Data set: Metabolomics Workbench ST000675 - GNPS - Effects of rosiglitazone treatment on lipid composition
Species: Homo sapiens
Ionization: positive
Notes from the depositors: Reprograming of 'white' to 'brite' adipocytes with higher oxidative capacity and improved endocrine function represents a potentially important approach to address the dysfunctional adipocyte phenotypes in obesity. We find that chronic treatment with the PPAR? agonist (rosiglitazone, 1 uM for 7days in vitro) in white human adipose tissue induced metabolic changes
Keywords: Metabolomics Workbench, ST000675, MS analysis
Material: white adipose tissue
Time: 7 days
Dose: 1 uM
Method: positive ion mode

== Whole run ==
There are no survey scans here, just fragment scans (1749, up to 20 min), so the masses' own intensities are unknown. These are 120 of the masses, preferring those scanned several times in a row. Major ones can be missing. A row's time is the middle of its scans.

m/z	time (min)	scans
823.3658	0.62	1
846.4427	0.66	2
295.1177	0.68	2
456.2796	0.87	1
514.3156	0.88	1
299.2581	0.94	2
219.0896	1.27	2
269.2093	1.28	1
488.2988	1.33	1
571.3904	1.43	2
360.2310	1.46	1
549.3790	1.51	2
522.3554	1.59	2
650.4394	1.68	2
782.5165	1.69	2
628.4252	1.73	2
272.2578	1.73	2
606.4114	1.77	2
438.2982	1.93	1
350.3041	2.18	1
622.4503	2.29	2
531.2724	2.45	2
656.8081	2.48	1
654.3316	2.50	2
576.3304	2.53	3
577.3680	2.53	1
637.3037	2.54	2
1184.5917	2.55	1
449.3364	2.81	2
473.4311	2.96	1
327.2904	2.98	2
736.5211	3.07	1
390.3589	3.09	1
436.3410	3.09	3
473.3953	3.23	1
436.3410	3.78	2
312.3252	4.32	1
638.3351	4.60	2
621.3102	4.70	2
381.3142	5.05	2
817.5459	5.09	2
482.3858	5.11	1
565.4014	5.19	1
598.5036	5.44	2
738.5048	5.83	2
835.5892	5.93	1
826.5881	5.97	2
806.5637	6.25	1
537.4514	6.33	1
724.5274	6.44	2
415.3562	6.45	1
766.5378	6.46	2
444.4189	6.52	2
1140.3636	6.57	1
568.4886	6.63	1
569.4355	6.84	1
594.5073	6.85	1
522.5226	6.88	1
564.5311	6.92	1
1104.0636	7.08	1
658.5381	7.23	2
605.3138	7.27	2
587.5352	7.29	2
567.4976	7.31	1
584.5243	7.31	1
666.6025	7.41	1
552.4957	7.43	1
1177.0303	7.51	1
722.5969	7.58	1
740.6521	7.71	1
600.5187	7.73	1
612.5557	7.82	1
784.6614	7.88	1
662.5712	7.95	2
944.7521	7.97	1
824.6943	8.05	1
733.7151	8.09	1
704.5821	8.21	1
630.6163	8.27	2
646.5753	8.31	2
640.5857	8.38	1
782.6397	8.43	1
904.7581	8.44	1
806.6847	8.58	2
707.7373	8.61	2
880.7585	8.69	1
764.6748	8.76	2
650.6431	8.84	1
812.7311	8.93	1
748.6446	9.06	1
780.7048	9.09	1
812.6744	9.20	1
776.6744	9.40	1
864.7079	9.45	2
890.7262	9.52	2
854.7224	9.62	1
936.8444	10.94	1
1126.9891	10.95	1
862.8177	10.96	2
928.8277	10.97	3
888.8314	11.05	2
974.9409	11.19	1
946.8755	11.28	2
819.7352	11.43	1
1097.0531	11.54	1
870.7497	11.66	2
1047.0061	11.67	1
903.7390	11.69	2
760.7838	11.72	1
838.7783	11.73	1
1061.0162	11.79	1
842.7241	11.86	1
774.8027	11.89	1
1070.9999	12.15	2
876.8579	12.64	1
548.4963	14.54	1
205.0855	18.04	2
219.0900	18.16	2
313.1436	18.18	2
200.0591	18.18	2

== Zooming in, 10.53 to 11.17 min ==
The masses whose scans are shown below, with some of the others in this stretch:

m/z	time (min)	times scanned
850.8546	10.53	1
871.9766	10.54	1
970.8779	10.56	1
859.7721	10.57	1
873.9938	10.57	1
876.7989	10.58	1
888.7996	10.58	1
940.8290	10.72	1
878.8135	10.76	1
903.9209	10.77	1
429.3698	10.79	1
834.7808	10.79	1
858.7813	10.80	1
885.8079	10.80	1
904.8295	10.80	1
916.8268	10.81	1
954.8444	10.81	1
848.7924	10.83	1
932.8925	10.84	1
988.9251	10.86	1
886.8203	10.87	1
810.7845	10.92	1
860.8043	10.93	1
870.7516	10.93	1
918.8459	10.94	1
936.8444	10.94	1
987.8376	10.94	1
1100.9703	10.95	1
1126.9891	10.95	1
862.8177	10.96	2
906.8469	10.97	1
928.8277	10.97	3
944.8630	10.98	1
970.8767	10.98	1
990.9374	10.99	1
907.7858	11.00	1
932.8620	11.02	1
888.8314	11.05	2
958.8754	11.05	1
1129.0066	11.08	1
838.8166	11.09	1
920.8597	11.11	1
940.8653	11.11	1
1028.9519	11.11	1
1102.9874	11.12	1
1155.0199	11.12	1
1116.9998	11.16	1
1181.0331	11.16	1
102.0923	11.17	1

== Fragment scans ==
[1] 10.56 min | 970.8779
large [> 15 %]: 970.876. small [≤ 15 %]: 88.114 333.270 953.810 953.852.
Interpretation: Best ion formula, uncertain: C62H116NO6+. This scan alone may not settle the call.

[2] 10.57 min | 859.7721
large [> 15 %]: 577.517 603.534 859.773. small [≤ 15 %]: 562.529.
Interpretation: Likely formula C55H102O6 ([M+H]+, ion C55H103O6+). Estimated probability 0.97.
Assigned peaks: 577.517 = C37H69O4+ | 603.534 = C39H71O4+ | 859.773 = C55H103O6+ (precursor)

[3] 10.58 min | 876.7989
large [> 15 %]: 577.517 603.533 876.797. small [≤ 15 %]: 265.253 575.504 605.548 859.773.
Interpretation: Comes out with scan 2, and the two masses fit one molecule, C55H102O6, as [M+H]+ there and [M+NH4]+ here. triacylglycerol; TG 52:2; C55H102O6; [M+NH4]+. Sum composition; the individual chains are not resolved.
Assigned peaks: 265.253 = C18H33O+ | 575.504 = C37H67O4+ | 577.517 = C37H69O4+ | 603.533 = C39H71O4+ | 605.548 = C39H73O4+ | 859.773 = C55H103O6+ (loss of NH3) | 876.797 = C55H106NO6+ (precursor)

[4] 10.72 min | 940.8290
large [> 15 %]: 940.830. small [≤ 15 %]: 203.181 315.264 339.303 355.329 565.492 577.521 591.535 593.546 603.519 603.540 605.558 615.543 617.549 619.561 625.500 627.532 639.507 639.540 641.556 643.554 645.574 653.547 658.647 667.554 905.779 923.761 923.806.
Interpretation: Ion formula C60H110NO6+; adduct and structure open. Estimated probability 0.98.
Assigned peaks: 339.303 = C25H39+ | 577.521 = C37H69O4+ | 591.535 = C38H71O4+ | 593.546 = C38H73O4+ | 617.549 = C40H73O4+ | 627.532 = C41H71O4+ | 643.554 = C41H73NO4+• | 653.547 = C43H73O4+ | 658.647 = C44H84NO2+ | 667.554 = C43H73NO4+• | 923.806 = C60H107O6+ (loss of NH3) | 940.830 = C60H110NO6+ (precursor)

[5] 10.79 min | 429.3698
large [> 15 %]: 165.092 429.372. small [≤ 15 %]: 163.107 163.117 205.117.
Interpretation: Ion formula C29H49O2+; adduct and structure open.

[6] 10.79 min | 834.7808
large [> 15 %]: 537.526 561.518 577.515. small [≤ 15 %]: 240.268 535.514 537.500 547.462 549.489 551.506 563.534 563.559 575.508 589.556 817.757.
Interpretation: Best ion formula, uncertain: C53H104NO5+. This scan alone may not settle the call. Estimated probability 0.73.
Assigned peaks: 240.268 = C16H34N+ | 537.526 = C35H69O3+ | 549.489 = C35H65O4+ | 551.506 = C35H67O4+ | 577.515 = C37H69O4+ | 589.556 = C39H73O3+

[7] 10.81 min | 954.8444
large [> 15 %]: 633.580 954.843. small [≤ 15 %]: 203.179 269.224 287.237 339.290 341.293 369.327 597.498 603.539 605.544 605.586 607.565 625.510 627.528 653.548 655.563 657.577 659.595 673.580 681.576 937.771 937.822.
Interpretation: Ion formula C61H112NO6+; adduct and structure open. Estimated probability 1.00.
Assigned peaks: 203.179 = C15H23+ | 287.237 = C20H31O+ | 339.290 = C21H39O3+ | 605.586 = C40H77O3+ | 607.565 = C39H75O4+ | 625.510 = C40H67NO4+• | 633.580 = C41H77O4+ | 653.548 = C43H73O4+ | 655.563 = C43H75O4+ | 657.577 = C43H77O4+ | 659.595 = C43H79O4+ | 673.580 = C43H77O5+ | 937.822 = C61H109O6+ (loss of NH3) | 954.843 = C61H112NO6+ (precursor)

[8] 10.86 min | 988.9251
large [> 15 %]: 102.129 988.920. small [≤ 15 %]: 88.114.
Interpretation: Best ion formula, uncertain: C63H122NO6+. This scan alone may not settle the call.

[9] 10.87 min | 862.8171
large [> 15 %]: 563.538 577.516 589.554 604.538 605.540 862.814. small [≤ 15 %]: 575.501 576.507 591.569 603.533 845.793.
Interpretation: The ion is best explained as C55H108NO5+.
Assigned peaks: 563.538 = C37H71O3+ | 577.516 = C37H69O4+ | 589.554 = C39H73O3+ | 591.569 = C39H75O3+ | 605.540 = C38H71NO4+• | 845.793 = C55H105O5+ (loss of NH3) | 862.814 = C55H108NO5+ (precursor)

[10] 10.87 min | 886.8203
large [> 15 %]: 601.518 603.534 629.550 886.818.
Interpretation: Likely formula C57H104O5 ([M+NH4]+, ion C57H108NO5+). Estimated probability 0.97.
Assigned peaks: 601.518 = C39H69O4+ | 603.534 = C39H71O4+ | 629.550 = C41H73O4+ | 886.818 = C57H108NO5+ (precursor)

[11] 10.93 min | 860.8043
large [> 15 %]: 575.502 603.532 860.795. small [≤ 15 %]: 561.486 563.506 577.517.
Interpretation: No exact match. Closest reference: TG O-50:2 ([M+NH4]+ 834.7909), shifted by +26.0157 (+C2H2). So [M+NH4]+ of C55H102O5. Treat the relationship as a lead only.
Assigned peaks: 561.486 = C36H65O4+ | 563.506 = C36H67O4+ | 575.502 = C37H67O4+ | 577.517 = C37H69O4+ | 603.532 = C39H71O4+

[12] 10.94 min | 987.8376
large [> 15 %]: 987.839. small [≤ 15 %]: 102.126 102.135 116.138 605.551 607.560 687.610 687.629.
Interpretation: Best ion formula, uncertain: C63H112NaO6+.
Assigned peaks: 607.560 = C37H76NaO4+ | 687.610 = C48H79O2+ | 987.839 = C63H112NaO6+ (precursor)

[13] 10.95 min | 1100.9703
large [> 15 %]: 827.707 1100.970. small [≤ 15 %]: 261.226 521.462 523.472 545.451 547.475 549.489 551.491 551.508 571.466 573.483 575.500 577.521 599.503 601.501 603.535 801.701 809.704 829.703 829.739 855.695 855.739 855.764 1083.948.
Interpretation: Best ion formula, uncertain: C69H130NO8+.

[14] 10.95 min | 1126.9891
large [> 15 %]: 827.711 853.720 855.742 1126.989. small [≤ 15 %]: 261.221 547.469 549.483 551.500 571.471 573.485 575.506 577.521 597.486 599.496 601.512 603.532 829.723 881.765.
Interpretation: Best ion formula, uncertain: C71H132NO8+. Estimated probability 0.67.
Assigned peaks: 261.221 = C18H29O+ | 827.711 = C53H95O6+ | 829.723 = C53H97O6+ | 853.720 = C54H95NO6+• | 855.742 = C55H99O6+ | 881.765 = C57H101O6+ | 1126.989 = C71H132NO8+ (precursor)

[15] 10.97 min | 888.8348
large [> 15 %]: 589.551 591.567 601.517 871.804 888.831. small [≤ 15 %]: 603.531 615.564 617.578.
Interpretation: Ion formula C57H110NO5+; adduct and structure open.

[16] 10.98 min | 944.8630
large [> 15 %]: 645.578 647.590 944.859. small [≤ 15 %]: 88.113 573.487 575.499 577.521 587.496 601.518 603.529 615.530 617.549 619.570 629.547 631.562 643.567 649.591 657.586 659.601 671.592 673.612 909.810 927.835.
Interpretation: Ion formula C60H114NO6+; adduct and structure open. Estimated probability 0.99.
Assigned peaks: 573.487 = C37H65O4+ | 577.521 = C37H69O4+ | 601.518 = C39H69O4+ | 617.549 = C40H73O4+ | 619.570 = C40H75O4+ | 629.547 = C41H73O4+ | 631.562 = C41H75O4+ | 643.567 = C42H75O4+ | 645.578 = C42H77O4+ | 657.586 = C43H77O4+ | 659.601 = C43H79O4+ | 673.612 = C44H81O4+ | 927.835 = C60H111O6+ (loss of NH3) | 944.859 = C60H114NO6+ (precursor)

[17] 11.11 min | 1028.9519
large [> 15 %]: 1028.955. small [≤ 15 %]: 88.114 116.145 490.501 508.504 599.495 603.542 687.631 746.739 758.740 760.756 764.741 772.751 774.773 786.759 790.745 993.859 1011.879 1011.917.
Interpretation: Best ion formula, uncertain: C66H126NO6+. Estimated probability 0.75. Likely class: Glycerolipids.
Assigned peaks: 490.501 = C33H64NO+ | 508.504 = C37H64+• | 687.631 = C45H83O4+ | 746.739 = C49H96NO3+ | 758.740 = C50H96NO3+ | 760.756 = C50H98NO3+ | 764.741 = C53H96O2+• | 772.751 = C51H98NO3+ | 774.773 = C51H100NO3+ | 786.759 = C48H100NO6+ | 1028.955 = C66H126NO6+ (precursor)

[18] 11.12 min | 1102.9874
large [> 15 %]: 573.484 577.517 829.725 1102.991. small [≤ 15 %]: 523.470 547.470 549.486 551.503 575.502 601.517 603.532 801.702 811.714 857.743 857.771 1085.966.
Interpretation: Best ion formula, uncertain: C69H132NO8+.

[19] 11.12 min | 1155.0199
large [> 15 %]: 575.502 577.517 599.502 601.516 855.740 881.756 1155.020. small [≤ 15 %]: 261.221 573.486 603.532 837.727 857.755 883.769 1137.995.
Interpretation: Likely formula C73H132O8 ([M+NH4]+, ion C73H136NO8+). Estimated probability 0.99.
Candidates for C73H132O8 [M+NH4]+, with the chance of each: 0.22 CCCCCC=CCC=CCCCCCCCC(=O)OCC(COC(=O)CCCCCCCC=CCC=CCCCCC)OC(=O)CCCCCCCC(CCCCCCCCC)OC(=O)CCCCCCCCCCCCCCC | 0.18 CCCCCC=CCC=CCCCCCCCC(=O)OCC(COC(=O)CCCCCCCC=CCC=CCCCCC)OC(=O)CCCCCC(CCCCCCCCCCC)OC(=O)CCCCCCCCCCCCCCC | 0.13 CCCCCC=CCC=CCCCCCCCC(=O)OCC(COC(=O)CCCCCCCC=CCC=CCCCCC)OC(=O)CCCC(CCCCCCCCCCCCC)OC(=O)CCCCCCCCCCCCCCC | 0.47 not listed
Assigned peaks: 261.221 = C18H29O+ | 837.727 = C55H97O5+ | 855.740 = C55H99O6+ | 857.755 = C55H101O6+ | 881.756 = C57H101O6+ | 883.769 = C57H103O6+ | 1137.995 = C73H133O8+ (loss of NH3) | 1155.020 = C73H136NO8+ (precursor)

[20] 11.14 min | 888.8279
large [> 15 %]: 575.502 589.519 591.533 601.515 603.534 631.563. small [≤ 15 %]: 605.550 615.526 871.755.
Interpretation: Likely formula C57H106O5 ([M+NH4]+, ion C57H110NO5+). This scan alone may not settle the call. Estimated probability 0.78.
Assigned peaks: 575.502 = C37H67O4+ | 589.519 = C38H69O4+ | 591.533 = C38H71O4+ | 603.534 = C39H71O4+ | 605.550 = C39H73O4+ | 631.563 = C41H75O4+

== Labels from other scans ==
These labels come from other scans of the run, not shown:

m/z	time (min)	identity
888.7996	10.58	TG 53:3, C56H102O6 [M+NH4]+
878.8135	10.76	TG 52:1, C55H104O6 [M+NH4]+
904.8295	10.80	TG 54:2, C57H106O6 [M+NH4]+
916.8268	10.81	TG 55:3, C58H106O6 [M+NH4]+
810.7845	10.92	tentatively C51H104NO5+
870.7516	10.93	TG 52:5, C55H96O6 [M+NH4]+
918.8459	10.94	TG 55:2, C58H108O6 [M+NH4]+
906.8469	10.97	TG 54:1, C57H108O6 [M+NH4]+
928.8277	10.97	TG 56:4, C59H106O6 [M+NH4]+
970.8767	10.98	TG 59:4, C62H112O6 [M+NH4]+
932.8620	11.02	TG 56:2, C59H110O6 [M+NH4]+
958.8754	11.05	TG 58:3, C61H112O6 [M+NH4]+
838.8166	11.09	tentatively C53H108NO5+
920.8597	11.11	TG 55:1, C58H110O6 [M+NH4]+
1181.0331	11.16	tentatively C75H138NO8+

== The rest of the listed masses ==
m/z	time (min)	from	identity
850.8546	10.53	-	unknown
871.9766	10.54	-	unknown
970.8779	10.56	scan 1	tentatively C62H116NO6+
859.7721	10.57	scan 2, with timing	probably [M+H]+ of the molecule that gives 876.7989 (TG 52:2)
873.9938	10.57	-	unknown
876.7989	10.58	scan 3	TG 52:2, C55H102O6 [M+NH4]+
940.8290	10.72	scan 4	C60H110NO6+
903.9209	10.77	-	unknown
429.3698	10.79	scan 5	probably C29H49O2+
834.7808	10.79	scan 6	tentatively C53H104NO5+
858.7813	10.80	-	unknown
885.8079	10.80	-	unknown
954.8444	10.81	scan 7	C61H112NO6+
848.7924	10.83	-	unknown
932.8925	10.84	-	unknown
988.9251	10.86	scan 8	tentatively C63H122NO6+
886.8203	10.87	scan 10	probably C57H104O5 [M+NH4]+
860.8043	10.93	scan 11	probably C55H102O5 [M+NH4]+
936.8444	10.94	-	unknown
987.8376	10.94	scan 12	tentatively C63H112NaO6+
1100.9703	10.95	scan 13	tentatively C69H130NO8+
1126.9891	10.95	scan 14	tentatively C71H132NO8+
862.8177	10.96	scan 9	C55H108NO5+
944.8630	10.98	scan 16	C60H114NO6+
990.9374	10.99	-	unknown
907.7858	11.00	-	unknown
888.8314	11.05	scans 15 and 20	probably C57H106O5 [M+NH4]+
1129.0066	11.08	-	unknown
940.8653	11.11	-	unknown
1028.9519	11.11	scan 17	tentatively C66H126NO6+
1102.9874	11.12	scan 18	tentatively C69H132NO8+
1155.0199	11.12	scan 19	probably C73H132O8 [M+NH4]+
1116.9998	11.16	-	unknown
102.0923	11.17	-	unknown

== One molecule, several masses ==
- At 10.58 min, 2 masses probably come from one molecule, TG 52:2 (C55H102O6): 876.7989 [M+NH4]+ and 859.7721 [M+H]+.